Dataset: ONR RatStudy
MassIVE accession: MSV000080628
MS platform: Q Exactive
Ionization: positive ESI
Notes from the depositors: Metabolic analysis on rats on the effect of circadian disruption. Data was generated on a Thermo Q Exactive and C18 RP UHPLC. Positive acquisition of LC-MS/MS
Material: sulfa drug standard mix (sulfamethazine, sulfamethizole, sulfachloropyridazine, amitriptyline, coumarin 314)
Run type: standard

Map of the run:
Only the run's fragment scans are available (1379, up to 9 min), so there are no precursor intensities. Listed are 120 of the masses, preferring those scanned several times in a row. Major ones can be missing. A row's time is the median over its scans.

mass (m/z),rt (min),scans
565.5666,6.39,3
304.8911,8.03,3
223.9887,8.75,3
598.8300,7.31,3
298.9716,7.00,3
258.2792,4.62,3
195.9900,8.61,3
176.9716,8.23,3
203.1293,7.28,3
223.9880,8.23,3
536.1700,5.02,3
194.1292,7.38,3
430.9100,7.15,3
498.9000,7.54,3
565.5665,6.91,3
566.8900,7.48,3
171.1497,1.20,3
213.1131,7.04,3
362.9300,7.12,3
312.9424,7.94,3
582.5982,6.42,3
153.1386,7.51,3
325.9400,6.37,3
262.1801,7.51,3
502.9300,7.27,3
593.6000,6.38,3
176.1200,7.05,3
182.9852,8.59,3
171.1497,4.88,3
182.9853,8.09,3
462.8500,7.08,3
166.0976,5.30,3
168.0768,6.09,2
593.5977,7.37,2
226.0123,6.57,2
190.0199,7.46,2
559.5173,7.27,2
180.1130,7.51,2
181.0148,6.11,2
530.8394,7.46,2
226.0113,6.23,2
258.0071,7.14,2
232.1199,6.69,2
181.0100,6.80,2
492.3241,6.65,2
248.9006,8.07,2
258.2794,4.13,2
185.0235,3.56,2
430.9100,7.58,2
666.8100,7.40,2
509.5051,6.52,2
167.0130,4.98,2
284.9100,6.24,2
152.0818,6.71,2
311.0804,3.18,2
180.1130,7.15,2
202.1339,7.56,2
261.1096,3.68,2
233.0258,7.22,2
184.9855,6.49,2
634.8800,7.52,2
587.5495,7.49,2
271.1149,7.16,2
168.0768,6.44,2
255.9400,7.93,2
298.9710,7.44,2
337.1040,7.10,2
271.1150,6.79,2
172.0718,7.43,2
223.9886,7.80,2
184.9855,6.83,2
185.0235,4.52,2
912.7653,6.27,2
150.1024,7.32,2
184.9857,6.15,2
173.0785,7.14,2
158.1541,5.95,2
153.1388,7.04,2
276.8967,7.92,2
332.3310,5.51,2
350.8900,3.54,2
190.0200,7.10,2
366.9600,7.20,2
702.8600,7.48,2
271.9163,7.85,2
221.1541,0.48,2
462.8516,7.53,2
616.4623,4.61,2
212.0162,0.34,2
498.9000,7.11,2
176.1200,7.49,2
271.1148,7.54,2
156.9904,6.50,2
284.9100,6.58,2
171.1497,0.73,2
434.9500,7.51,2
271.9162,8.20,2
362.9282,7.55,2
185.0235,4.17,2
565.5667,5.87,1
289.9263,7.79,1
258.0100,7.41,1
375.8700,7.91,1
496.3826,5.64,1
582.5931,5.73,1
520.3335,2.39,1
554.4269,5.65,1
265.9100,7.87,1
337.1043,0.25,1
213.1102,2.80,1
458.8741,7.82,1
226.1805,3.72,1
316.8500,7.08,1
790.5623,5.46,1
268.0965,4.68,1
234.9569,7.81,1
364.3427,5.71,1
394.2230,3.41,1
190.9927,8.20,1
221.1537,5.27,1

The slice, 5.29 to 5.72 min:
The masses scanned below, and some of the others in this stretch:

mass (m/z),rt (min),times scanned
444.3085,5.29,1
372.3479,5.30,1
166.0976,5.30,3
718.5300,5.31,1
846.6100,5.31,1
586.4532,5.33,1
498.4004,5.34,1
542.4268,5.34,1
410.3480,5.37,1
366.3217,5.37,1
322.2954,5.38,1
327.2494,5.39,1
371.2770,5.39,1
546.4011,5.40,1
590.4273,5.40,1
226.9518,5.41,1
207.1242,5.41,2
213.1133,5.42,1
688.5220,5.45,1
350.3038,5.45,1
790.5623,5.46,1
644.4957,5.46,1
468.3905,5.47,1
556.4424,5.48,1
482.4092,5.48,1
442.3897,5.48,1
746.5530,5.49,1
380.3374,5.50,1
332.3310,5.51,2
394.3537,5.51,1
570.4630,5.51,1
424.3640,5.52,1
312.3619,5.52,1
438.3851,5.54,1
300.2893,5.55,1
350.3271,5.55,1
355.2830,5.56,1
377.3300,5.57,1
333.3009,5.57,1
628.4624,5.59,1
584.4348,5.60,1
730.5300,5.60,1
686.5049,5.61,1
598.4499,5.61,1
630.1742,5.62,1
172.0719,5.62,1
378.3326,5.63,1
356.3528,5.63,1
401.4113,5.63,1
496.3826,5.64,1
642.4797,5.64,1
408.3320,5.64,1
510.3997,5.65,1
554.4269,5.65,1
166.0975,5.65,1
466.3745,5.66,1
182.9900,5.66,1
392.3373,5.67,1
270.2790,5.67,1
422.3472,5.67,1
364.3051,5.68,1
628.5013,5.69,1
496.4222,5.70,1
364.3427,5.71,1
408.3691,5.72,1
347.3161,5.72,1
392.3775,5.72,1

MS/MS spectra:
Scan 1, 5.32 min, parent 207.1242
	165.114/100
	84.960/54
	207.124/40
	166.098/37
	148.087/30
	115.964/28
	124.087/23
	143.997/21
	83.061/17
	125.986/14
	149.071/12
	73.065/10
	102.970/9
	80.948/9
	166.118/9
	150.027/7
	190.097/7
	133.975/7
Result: Composition C10H15N4O+; not identified further.
Peak assignments: 207.124 = C10H15N4O+ precursor; 190.097 = C10H12N3O+ (loss of NH3); 166.098 = C8H12N3O+ (loss of C2H3N); 165.114 = C8H13N4+ (loss of C2H2O); 149.071 = C8H9N2O+ (loss of C2H6N2); 148.087 = C8H10N3+ (loss of C2H5NO); 124.087 = C6H10N3+ (loss of C4H5NO); 83.061 = C4H7N2+ (loss of C6H8N2O); 73.065 = C4H9O+ (loss of C6H6N4)

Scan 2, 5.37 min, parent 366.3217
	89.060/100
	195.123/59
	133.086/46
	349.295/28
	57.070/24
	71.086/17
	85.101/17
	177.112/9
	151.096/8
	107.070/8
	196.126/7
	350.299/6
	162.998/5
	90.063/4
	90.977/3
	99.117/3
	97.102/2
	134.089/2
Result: C19H44NO5+; most likely C19H40O5 as [M+NH4]+. No structure assigned. Class: Organooxygen compounds.
Candidates for C19H40O5 [M+NH4]+, with the chance of each: 2-[2-[2-(2-undecoxyethoxy)ethoxy]ethoxy]ethanol, CCCCCCCCCCCOCCOCCOCCOCCO 49%; not listed 51%
Peak assignments: 349.295 = C19H41O5+ (loss of NH3); 195.123 = C8H19O5+ (loss of C11H25N); 151.096 = C6H15O4+; 107.070 = C4H11O3+; 85.101 = C6H13+; 71.086 = C5H11+; 57.070 = C4H9+

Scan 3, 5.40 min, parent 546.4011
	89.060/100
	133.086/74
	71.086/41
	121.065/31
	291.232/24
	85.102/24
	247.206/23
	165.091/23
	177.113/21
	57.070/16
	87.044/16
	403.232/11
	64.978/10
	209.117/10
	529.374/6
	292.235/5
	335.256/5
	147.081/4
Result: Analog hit: Nonoxynol-9 | CCCCCCCCCc1ccc(OCCOCCOCCOCCOCCOCCOCCOCCOCCO)cc1 | [M+NH4]+ | delta -88.0524 | -C4H8O2. So [M+NH4]+ of C29H52O8. The formula is firmer than the structure.
Peak assignments: 529.374 = C29H53O8+ (loss of NH3); 403.232 = C20H35O8+ (loss of C9H21N); 291.232 = C19H31O2+; 247.206 = C17H27O+; 209.117 = C12H17O3+; 165.091 = C10H13O2+; 147.081 = C10H11O+; 121.065 = C8H9O+; 87.044 = C4H7O2+; 85.102 = C6H13+; 71.086 = C5H11+; 57.070 = C4H9+

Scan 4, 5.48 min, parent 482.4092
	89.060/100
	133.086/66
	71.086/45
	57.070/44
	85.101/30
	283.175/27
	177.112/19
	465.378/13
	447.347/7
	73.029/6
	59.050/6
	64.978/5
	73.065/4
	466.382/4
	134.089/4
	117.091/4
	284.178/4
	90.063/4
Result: C25H56NO7+; most likely C25H52O7 as [M+NH4]+. No structure assigned. Class: Organooxygen compounds.
Peak assignments: 465.378 = C25H53O7+ (loss of NH3); 283.175 = C12H27O7+ (loss of C13H29N); 85.101 = C6H13+; 73.065 = C4H9O+; 73.029 = C3H5O2+; 71.086 = C5H11+; 59.050 = C3H7O+; 57.070 = C4H9+

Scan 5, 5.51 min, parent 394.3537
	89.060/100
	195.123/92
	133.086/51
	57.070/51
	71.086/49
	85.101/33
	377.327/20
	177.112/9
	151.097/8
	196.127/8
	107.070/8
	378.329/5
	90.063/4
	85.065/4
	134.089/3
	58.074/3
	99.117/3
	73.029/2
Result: C21H48NO5+; most likely C21H44O5 as [M+NH4]+. No structure assigned. Class: Organooxygen compounds.
Peak assignments: 377.327 = C21H45O5+ (loss of NH3); 195.123 = C8H19O5+ (loss of C13H29N); 151.097 = C6H15O4+; 107.070 = C4H11O3+; 85.101 = C6H13+; 71.086 = C5H11+; 57.070 = C4H9+

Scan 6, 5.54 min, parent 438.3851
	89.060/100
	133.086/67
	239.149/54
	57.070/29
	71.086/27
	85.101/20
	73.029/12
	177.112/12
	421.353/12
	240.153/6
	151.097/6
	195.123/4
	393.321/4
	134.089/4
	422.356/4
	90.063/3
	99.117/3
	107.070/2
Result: C23H52NO6+; most likely C23H48O6 as [M+NH4]+. No structure assigned. Class: Organooxygen compounds.
Candidates for C23H48O6 [M+NH4]+, with the chance of each: 2-[2-[2-[2-(2-tridecoxyethoxy)ethoxy]ethoxy]ethoxy]ethanol, CCCCCCCCCCCCCOCCOCCOCCOCCOCCO 49%; not listed 51%
Peak assignments: 421.353 = C23H49O6+ (loss of NH3); 393.321 = C21H45O6+ (loss of C2H7N); 239.149 = C10H23O6+ (loss of C13H29N); 195.123 = C8H19O5+; 151.097 = C6H15O4+; 85.101 = C6H13+; 73.029 = C3H5O2+; 71.086 = C5H11+; 57.070 = C4H9+

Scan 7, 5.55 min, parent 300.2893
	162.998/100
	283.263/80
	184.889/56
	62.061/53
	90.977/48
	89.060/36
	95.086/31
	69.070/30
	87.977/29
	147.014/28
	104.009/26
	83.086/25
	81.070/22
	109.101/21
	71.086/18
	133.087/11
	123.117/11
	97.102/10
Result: NAE 16:0, C18H37NO2, [M+H]+; N-acylethanolamine by its class-specific fragments.
Peak assignments: 283.263 = C18H35O2+ (loss of NH3); 123.117 = C9H15+; 109.101 = C8H13+; 97.102 = C7H13+; 95.086 = C7H11+; 83.086 = C6H11+; 81.070 = C6H9+; 71.086 = C5H11+; 69.070 = C5H9+; 62.061 = C2H8NO+

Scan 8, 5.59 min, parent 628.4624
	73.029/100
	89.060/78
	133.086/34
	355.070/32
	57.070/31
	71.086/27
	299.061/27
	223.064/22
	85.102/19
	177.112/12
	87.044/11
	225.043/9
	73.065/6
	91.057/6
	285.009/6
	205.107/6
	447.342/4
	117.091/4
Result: C31H66NO11+; most likely C31H62O11 as [M+NH4]+. No structure assigned.
Peak assignments: 205.107 = C9H17O5+; 177.112 = C8H17O4+; 133.086 = C6H13O3+; 117.091 = C6H13O2+; 89.060 = C4H9O2+; 87.044 = C4H7O2+; 85.102 = C6H13+; 73.065 = C4H9O+; 73.029 = C3H5O2+; 71.086 = C5H11+; 57.070 = C4H9+

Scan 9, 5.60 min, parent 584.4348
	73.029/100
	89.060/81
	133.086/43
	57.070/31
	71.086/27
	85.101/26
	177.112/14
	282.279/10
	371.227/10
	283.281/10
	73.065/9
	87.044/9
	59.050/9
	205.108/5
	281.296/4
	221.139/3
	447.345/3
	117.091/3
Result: C29H62NO10+; most likely C29H58O10 as [M+NH4]+. No structure assigned. Class: Carboxylic acids and derivatives.
Candidates for C29H58O10 [M+NH4]+, with the chance of each: CCCCCCCCCCCC1OCC(COCCOCCOCCOCCOCCOCCOCCO)O1 7%; CCCCCCCCCCCCOCCOCCOCCOCCOCCOCCOCCOCCOC=O (in silico) 6%; CCCCCCCCCCOCCOCCOCCOCCOCCOCCOCCOCCC(=O)OCC 4%; not listed 83%
Peak assignments: 371.227 = C16H35O9+; 282.279 = C18H36NO+; 205.108 = C9H17O5+; 177.112 = C8H17O4+; 133.086 = C6H13O3+; 89.060 = C4H9O2+; 87.044 = C4H7O2+; 85.101 = C6H13+; 73.065 = C4H9O+; 73.029 = C3H5O2+; 71.086 = C5H11+; 59.050 = C3H7O+; 57.070 = C4H9+

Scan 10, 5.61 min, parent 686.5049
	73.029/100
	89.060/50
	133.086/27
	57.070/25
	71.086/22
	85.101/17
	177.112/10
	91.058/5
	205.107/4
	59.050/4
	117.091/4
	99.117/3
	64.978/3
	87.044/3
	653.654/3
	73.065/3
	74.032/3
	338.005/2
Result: C34H72NO12+; most likely C34H68O12 as [M+NH4]+. No structure assigned.
Candidates for C34H68O12 [M+NH4]+, with the chance of each: CCCCCCCCCCCCCOCCOCCOCCOCCOCCOCCOCCOCCOCCOCCC(=O)O 17%; CCCCCCCCCCCCCOCCOCCOCCOCCOCCOCCOCCOCCOCCOCCOC=O (in silico) 12%; not listed 71%
Peak assignments: 205.107 = C9H17O5+; 177.112 = C8H17O4+; 133.086 = C6H13O3+; 89.060 = C4H9O2+; 85.101 = C6H13+; 73.029 = C3H5O2+; 71.086 = C5H11+; 57.070 = C4H9+

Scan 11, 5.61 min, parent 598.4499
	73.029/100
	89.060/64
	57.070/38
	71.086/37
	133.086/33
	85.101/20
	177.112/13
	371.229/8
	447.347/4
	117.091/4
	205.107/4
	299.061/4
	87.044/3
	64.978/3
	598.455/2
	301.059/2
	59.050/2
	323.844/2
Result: C30H64NO10+; most likely C30H60O10 as [M+NH4]+. No structure assigned.
Candidates for C30H60O10 [M+NH4]+, with the chance of each: CCCCCCCCCCCCCOCCOCCOCCOCCOCCOCCOCCOCCOC=O (in silico) 18%; CCCCCCCCCCCCCOCCOCCOCCOCCOCCOCCOCCOCCC(=O)O 4%; not listed 78%
Peak assignments: 598.455 = C30H64NO10+ precursor; 371.229 = C16H35O9+; 205.107 = C9H17O5+; 177.112 = C8H17O4+; 133.086 = C6H13O3+; 117.091 = C6H13O2+; 89.060 = C4H9O2+; 85.101 = C6H13+; 73.029 = C3H5O2+; 71.086 = C5H11+; 57.070 = C4H9+

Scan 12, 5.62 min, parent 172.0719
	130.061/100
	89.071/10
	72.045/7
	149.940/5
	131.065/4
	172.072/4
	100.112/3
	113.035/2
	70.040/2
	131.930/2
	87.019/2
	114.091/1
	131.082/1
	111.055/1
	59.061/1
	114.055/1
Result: C6H10N3O3+; most likely C6H9N3O3 as [M+H]+. No structure assigned.
Peak assignments: 172.072 = C6H10N3O3+ precursor; 130.061 = C4H8N3O2+ (loss of C2H2O); 89.071 = C3H9N2O+ (loss of C3HNO2); 72.045 = C3H6NO+ (loss of C3H4N2O2)

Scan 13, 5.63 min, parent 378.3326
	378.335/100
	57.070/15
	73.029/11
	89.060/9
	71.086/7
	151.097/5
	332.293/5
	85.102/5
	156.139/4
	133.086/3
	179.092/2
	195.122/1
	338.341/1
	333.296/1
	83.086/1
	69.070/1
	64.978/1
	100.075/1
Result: Losses from the precursor: C2H6O to 332.293. Low-mass fragments fit 89.060 C4H9O2+, 85.102 C6H13+, 83.086 C6H11+, 73.029 C3H5O2+, 71.086 C5H11+, 69.070 C5H9+, 57.070 C4H9+. No confident formula. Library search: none.

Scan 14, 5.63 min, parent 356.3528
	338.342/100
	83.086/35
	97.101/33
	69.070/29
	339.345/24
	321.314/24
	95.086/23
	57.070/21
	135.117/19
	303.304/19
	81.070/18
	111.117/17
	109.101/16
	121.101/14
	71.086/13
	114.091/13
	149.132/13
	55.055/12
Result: Composition C22H46NO2+; not identified further. Class: Fatty Acyls.
Peak assignments: 338.342 = C22H44NO+ (loss of H2O); 321.314 = C22H41O+ (loss of H2O + NH3); 303.304 = C22H39+ (loss of 2 H2O + NH3); 149.132 = C11H17+; 135.117 = C10H15+; 121.101 = C9H13+; 114.091 = C6H12NO+; 111.117 = C8H15+; 109.101 = C8H13+; 97.101 = C7H13+; 95.086 = C7H11+; 83.086 = C6H11+; 81.070 = C6H9+; 71.086 = C5H11+; 69.070 = C5H9+; 57.070 = C4H9+; 55.055 = C4H7+

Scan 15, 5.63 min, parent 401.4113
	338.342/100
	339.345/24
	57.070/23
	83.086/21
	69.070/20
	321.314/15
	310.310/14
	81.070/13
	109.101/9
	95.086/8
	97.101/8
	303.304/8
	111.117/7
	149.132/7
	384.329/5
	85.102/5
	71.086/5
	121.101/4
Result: Tentative composition C24H53N2O2+.
Peak assignments: 338.342 = C22H44NO+; 149.132 = C11H17+; 121.101 = C9H13+; 111.117 = C8H15+; 109.101 = C8H13+; 97.101 = C7H13+; 95.086 = C7H11+; 85.102 = C6H13+; 83.086 = C6H11+; 81.070 = C6H9+; 71.086 = C5H11+; 69.070 = C5H9+; 57.070 = C4H9+

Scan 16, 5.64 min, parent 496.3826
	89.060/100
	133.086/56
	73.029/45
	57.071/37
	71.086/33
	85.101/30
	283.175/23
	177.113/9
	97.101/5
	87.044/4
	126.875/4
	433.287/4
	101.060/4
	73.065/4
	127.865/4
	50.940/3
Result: C25H54NO8+; most likely C25H50O8 as [M+NH4]+. No structure assigned. Class: Carboxylic acids and derivatives.
Candidates for C25H50O8 [M+NH4]+, with the chance of each: CCCCCCCCCCCCOCCOCCOCCOCCOCCOCCOC=O (in silico) 18%; not listed 82%
Peak assignments: 283.175 = C12H27O7+; 177.113 = C8H17O4+; 133.086 = C6H13O3+; 97.101 = C7H13+; 89.060 = C4H9O2+; 87.044 = C4H7O2+; 85.101 = C6H13+; 73.029 = C3H5O2+; 71.086 = C5H11+; 57.071 = C4H9+

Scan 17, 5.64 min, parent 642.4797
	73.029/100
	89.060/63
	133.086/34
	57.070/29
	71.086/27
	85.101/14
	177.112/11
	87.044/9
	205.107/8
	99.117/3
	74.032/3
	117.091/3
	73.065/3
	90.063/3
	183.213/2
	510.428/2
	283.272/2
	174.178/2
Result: C32H68NO11+; most likely C32H64O11 as [M+NH4]+. No structure assigned.
Candidates for C32H64O11 [M+NH4]+, with the chance of each: CCCCCCCCCCCCCOCCOCCOCCOCCOCCOCCOCCOCCOCCOC=O (in silico) 15%; CCCCCCCCCCCCCOCCOCCOCCOCCOCCOCCOCCOCCOCCC(=O)O 5%; not listed 80%
Peak assignments: 205.107 = C9H17O5+; 177.112 = C8H17O4+; 133.086 = C6H13O3+; 89.060 = C4H9O2+; 87.044 = C4H7O2+; 85.101 = C6H13+; 73.029 = C3H5O2+; 71.086 = C5H11+; 57.070 = C4H9+

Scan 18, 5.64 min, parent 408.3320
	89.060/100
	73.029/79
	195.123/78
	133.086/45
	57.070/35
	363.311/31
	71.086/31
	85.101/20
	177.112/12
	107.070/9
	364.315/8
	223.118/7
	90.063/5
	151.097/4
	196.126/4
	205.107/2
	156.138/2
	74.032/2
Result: Tentatively 2-[2-[2-(2-dodecoxyethoxy)ethoxy]ethoxy]ethyl formate, CCCCCCCCCCCCOCCOCCOCCOCCOC=O or a related isomer (C21H42O6, [M+NH4]+). Class: Carboxylic acids and derivatives.
Peak assignments: 363.311 = C20H43O5+ (loss of CH3NO); 223.118 = C9H19O6+ (loss of C12H27N); 195.123 = C8H19O5+; 151.097 = C6H15O4+; 107.070 = C4H11O3+; 85.101 = C6H13+; 73.029 = C3H5O2+; 71.086 = C5H11+; 57.070 = C4H9+

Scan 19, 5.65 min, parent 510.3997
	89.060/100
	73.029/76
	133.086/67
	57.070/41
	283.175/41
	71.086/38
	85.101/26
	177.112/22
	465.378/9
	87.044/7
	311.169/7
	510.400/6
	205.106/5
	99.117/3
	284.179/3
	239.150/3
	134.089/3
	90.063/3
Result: C26H56NO8+; most likely C26H52O8 as [M+NH4]+. No structure assigned. This scan alone may not settle the call.
Candidates for C26H52O8 [M+NH4]+, with the chance of each: CCCCCCCCCCCCCC(=O)OCCOCCOCCOCCOCCOCCO 25%; not listed 75%
Peak assignments: 510.400 = C26H56NO8+ precursor; 465.378 = C25H53O7+ (loss of CH3NO); 311.169 = C13H27O8+ (loss of C13H29N); 283.175 = C12H27O7+; 205.106 = C9H17O5+; 177.112 = C8H17O4+; 133.086 = C6H13O3+; 89.060 = C4H9O2+; 87.044 = C4H7O2+; 85.101 = C6H13+; 73.029 = C3H5O2+; 71.086 = C5H11+; 57.070 = C4H9+

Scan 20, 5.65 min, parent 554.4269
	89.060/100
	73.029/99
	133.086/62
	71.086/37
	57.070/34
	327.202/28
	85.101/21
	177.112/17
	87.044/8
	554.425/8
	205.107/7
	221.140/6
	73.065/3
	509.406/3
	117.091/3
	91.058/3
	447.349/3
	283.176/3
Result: C28H60NO9+; most likely C28H56O9 as [M+NH4]+. No structure assigned. This scan alone may not settle the call.
Candidates for C28H56O9 [M+NH4]+, with the chance of each: CCCCCCCCCCCCCC(=O)OCCOCCOCCOCCOCCOCCOCCO 23%; not listed 77%
Peak assignments: 554.425 = C28H60NO9+ precursor; 327.202 = C14H31O8+; 221.140 = C10H21O5+; 205.107 = C9H17O5+; 177.112 = C8H17O4+; 133.086 = C6H13O3+; 89.060 = C4H9O2+; 87.044 = C4H7O2+; 85.101 = C6H13+; 73.029 = C3H5O2+; 71.086 = C5H11+; 57.070 = C4H9+

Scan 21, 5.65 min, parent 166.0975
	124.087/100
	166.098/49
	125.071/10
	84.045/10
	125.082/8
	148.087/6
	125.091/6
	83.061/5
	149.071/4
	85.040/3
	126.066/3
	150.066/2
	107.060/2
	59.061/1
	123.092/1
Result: Composition C8H12N3O+; not identified further.
Peak assignments: 166.098 = C8H12N3O+ precursor; 149.071 = C8H9N2O+ (loss of NH3); 148.087 = C8H10N3+ (loss of H2O); 125.071 = C6H9N2O+ (loss of C2H3N); 124.087 = C6H10N3+ (loss of C2H2O); 84.045 = C4H6NO+ (loss of C4H6N2); 83.061 = C4H7N2+ (loss of C4H5NO)

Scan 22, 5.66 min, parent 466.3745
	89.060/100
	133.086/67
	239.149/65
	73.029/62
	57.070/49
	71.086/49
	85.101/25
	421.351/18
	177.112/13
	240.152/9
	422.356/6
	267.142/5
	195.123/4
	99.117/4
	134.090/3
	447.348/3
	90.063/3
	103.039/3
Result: C24H52NO7+; most likely C24H48O7 as [M+NH4]+. No structure assigned. Class: Carboxylic acids and derivatives. This scan alone may not settle the call.
Candidates for C24H48O7 [M+NH4]+, with the chance of each: CCCCCCCCCCCCCC(=O)OCCOCCOCCOCCOCCO 6%; CCCCCCCCCCCCCOCCOCCOCCOCCOCCOC=O (in silico) 5%; CCCCCCCCCCCCOCCOCCOCCOCCOCCOC(C)=O 3%; not listed 86%
Peak assignments: 421.351 = C23H49O6+ (loss of CH3NO); 267.142 = C11H23O7+ (loss of C13H29N); 239.149 = C10H23O6+; 195.123 = C8H19O5+; 85.101 = C6H13+; 73.029 = C3H5O2+; 71.086 = C5H11+; 57.070 = C4H9+

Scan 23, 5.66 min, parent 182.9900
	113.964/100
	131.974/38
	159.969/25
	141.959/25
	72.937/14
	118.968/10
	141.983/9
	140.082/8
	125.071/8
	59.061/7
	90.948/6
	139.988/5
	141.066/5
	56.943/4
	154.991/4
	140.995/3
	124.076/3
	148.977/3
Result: Likely inorganic or metal-containing ion.

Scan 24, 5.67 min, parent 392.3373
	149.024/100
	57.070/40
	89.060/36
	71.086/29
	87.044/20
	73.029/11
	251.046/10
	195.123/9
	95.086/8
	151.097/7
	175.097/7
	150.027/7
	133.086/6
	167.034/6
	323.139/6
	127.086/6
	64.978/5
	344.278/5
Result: Tentative composition C21H46NO5+. This scan alone may not settle the call.
Candidates for C21H42O5 [M+NH4]+, with the chance of each: CCCCCCCCCCCCCCOCCOCCOCCOC=O (in silico) 11%; not listed 89%
Peak assignments: 344.278 = C19H38NO4+; 195.123 = C8H19O5+ (loss of C13H27N); 175.097 = C8H15O4+; 151.097 = C6H15O4+; 95.086 = C7H11+; 87.044 = C4H7O2+; 73.029 = C3H5O2+; 71.086 = C5H11+; 57.070 = C4H9+

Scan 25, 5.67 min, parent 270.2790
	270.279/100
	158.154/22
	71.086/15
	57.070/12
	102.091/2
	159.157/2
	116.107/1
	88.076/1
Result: C17H36NO+; most likely C17H35NO as [M+H]+. No structure assigned.
Candidates for C17H35NO [M+H]+, with the chance of each: N,N-bis(2-ethylhexyl)formamide, CCCCC(CC)CN(C=O)CC(CC)CCCC 28%; N,N-dioctylformamide, CCCCCCCCN(C=O)CCCCCCCC 6%; N-octylnonanamide, CCCCCCCCNC(=O)CCCCCCCC 4%; not listed 62%
Peak assignments: 270.279 = C17H36NO+ precursor; 158.154 = C9H20NO+ (loss of C8H16); 116.107 = C6H14NO+ (loss of C11H22); 102.091 = C5H12NO+ (loss of C12H24); 71.086 = C5H11+ (loss of C12H25NO); 57.070 = C4H9+

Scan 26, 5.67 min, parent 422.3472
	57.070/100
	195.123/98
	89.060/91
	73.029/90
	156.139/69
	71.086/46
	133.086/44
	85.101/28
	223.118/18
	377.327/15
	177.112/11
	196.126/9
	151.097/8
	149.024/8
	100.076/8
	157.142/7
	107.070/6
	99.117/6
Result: Composition C22H48NO6+; not identified further. Class: Carboxylic acids and derivatives.
Peak assignments: 377.327 = C21H45O5+ (loss of CH3NO); 223.118 = C9H19O6+ (loss of C13H29N); 195.123 = C8H19O5+; 156.139 = C9H18NO+; 151.097 = C6H15O4+; 107.070 = C4H11O3+; 99.117 = C7H15+; 85.101 = C6H13+; 73.029 = C3H5O2+; 71.086 = C5H11+; 57.070 = C4H9+

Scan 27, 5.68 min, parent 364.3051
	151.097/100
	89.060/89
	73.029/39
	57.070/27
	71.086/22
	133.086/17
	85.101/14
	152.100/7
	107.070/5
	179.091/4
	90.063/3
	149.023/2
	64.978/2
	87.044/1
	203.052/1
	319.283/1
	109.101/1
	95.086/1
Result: Tentatively 2-[2-(2-dodecoxyethoxy)ethoxy]ethyl formate, CCCCCCCCCCCCOCCOCCOCCOC=O or a related isomer (C19H38O5, [M+NH4]+). This scan alone may not settle the call.
Peak assignments: 179.091 = C7H15O5+ (loss of C12H27N); 151.097 = C6H15O4+; 107.070 = C4H11O3+; 85.101 = C6H13+; 73.029 = C3H5O2+; 71.086 = C5H11+; 57.070 = C4H9+

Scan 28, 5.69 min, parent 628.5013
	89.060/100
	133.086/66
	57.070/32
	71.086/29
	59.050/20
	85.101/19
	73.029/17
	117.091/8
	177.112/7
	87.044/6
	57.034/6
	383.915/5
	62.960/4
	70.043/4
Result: C32H70NO10+; most likely C32H66O10 as [M+NH4]+. No structure assigned. Class: Organooxygen compounds.
Candidates for C32H66O10 [M+NH4]+, with the chance of each: CCCCCCCCCCCCCCOCCOCCOCCOCCOCCOCCOCCOCCOCCO 50%; not listed 50%
Peak assignments: 177.112 = C8H17O4+; 133.086 = C6H13O3+; 117.091 = C6H13O2+; 89.060 = C4H9O2+; 87.044 = C4H7O2+; 85.101 = C6H13+; 73.029 = C3H5O2+; 71.086 = C5H11+; 59.050 = C3H7O+; 57.070 = C4H9+; 57.034 = C3H5O+

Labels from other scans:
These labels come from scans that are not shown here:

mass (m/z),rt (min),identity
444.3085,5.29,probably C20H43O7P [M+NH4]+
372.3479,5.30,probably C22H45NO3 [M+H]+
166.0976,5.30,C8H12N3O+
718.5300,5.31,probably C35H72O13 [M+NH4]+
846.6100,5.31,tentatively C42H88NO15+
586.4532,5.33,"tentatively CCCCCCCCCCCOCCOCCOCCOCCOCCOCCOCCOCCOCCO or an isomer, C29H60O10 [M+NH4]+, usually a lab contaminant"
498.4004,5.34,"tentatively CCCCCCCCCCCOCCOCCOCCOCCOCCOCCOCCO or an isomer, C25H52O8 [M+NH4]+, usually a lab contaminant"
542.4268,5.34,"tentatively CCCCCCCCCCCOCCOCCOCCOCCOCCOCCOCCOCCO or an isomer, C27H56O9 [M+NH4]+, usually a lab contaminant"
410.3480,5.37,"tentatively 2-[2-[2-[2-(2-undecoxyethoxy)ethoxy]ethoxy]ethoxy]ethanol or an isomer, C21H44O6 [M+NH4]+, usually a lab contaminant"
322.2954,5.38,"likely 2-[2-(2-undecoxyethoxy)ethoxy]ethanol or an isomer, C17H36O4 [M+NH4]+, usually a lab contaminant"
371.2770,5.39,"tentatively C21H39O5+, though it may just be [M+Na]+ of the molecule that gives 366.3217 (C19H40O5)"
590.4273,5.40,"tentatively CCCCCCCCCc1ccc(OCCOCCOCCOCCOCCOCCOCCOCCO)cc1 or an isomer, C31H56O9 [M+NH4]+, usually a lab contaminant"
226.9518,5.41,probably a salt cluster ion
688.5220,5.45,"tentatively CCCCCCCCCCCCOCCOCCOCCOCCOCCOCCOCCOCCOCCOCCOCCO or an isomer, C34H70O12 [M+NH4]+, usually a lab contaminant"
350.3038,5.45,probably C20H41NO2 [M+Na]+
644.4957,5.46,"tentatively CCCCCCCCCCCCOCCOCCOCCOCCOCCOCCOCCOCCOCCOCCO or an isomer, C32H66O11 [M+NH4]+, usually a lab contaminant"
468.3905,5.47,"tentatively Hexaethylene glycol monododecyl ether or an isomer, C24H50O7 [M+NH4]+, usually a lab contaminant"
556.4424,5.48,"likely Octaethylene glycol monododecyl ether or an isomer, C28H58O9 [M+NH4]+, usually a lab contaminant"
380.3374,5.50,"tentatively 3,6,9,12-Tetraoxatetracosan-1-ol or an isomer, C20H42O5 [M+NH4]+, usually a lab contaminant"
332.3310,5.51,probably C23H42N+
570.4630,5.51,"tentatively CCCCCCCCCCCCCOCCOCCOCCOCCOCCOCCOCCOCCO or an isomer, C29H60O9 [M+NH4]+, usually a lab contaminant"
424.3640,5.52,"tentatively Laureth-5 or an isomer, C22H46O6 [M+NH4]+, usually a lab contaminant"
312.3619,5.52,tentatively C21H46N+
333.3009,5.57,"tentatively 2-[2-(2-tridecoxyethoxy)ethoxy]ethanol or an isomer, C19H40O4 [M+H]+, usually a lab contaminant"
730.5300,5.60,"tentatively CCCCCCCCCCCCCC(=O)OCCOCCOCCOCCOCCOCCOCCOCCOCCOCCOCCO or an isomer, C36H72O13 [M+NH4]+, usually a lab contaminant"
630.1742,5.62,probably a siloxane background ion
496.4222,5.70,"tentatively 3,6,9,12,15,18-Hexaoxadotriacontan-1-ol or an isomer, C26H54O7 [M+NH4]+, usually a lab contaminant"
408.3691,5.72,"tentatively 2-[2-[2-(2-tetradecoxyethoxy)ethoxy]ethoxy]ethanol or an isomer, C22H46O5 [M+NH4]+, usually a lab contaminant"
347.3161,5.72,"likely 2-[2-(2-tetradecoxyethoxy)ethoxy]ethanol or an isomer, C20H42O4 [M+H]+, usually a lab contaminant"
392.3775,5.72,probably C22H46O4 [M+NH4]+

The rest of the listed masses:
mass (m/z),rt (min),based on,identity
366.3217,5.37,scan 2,"probably C19H40O5 [M+NH4]+, in a PEG-type series, so probably a contaminant"
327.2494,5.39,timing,"probably [M+Na]+ of the molecule that gives 322.2954 (likely 2-[2-(2-undecoxyethoxy)ethoxy]ethanol or an isomer), usually a lab contaminant"
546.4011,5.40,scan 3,"probably C29H52O8 [M+NH4]+, in a PEG-type series, so probably a contaminant"
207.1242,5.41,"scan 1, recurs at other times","C10H15N4O+ (perhaps background, or a peak's tail)"
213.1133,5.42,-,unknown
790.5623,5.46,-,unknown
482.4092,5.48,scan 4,probably C25H52O7 [M+NH4]+
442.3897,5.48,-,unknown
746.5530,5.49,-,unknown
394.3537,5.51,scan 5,probably C21H44O5 [M+NH4]+
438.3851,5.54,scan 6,probably C23H48O6 [M+NH4]+
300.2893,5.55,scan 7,"NAE 16:0, C18H37NO2 [M+H]+"
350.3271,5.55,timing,"probably [M+NH4]+ of the molecule that gives 333.3009 (tentatively 2-[2-(2-tridecoxyethoxy)ethoxy]ethanol or an isomer), usually a lab contaminant"
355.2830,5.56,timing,"probably [M+Na]+ of the molecule that gives 333.3009 (tentatively 2-[2-(2-tridecoxyethoxy)ethoxy]ethanol or an isomer), usually a lab contaminant"
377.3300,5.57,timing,probably [M+H]+ of the molecule that gives 394.3537 (C21H44O5)
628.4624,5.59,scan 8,probably C31H62O11 [M+NH4]+
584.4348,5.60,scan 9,probably C29H58O10 [M+NH4]+
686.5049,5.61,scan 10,"probably C34H68O12 [M+NH4]+, in a PEG-type series, so probably a contaminant"
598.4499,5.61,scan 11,"probably C30H60O10 [M+NH4]+, in a PEG-type series, so probably a contaminant"
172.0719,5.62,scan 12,probably C6H9N3O3 [M+H]+
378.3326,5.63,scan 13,unknown
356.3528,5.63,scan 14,C22H46NO2+
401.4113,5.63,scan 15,tentatively C24H53N2O2+
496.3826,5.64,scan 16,probably C25H50O8 [M+NH4]+
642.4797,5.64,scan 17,"probably C32H64O11 [M+NH4]+, in a PEG-type series, so probably a contaminant"
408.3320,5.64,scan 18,"tentatively 2-[2-[2-(2-dodecoxyethoxy)ethoxy]ethoxy]ethyl formate or an isomer, C21H42O6 [M+NH4]+, usually a lab contaminant"
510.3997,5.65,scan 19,"probably C26H52O8 [M+NH4]+, in a PEG-type series, so probably a contaminant"
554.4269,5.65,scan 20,"probably C28H56O9 [M+NH4]+, in a PEG-type series, so probably a contaminant"
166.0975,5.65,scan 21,C8H12N3O+
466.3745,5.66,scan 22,"probably C24H48O7 [M+NH4]+, in a PEG-type series, so probably a contaminant"
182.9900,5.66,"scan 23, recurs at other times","probably an inorganic or metal-containing ion (perhaps background, or a peak's tail)"
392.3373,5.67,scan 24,tentatively C21H46NO5+
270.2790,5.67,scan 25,probably C17H35NO [M+H]+
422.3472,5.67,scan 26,"C22H48NO6+, in a PEG-type series, so probably a contaminant"
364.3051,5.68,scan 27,"tentatively 2-[2-(2-dodecoxyethoxy)ethoxy]ethyl formate or an isomer, C19H38O5 [M+NH4]+, usually a lab contaminant"
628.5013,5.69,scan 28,probably C32H66O10 [M+NH4]+
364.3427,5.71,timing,"probably [M+NH4]+ of the molecule that gives 347.3161 (likely 2-[2-(2-tetradecoxyethoxy)ethoxy]ethanol or an isomer), usually a lab contaminant"

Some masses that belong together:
- At 5.38 min, 2 masses probably come from one molecule, likely 2-[2-(2-undecoxyethoxy)ethoxy]ethanol or an isomer (C17H36O4), usually a lab contaminant: 322.2954 [M+NH4]+ and 327.2494 [M+Na]+.
- At 5.51 min, 2 masses probably come from one molecule, C21H44O5: 394.3537 [M+NH4]+ and 377.3300 [M+H]+.
- At 5.57 min, 3 masses probably come from one molecule, tentatively 2-[2-(2-tridecoxyethoxy)ethoxy]ethanol or an isomer (C19H40O4), usually a lab contaminant: 333.3009 [M+H]+, 355.2830 [M+Na]+ and 350.3271 [M+NH4]+.
- At 5.72 min, 2 masses probably come from one molecule, likely 2-[2-(2-tetradecoxyethoxy)ethoxy]ethanol or an isomer (C20H42O4), usually a lab contaminant: 347.3161 [M+H]+ and 364.3427 [M+NH4]+.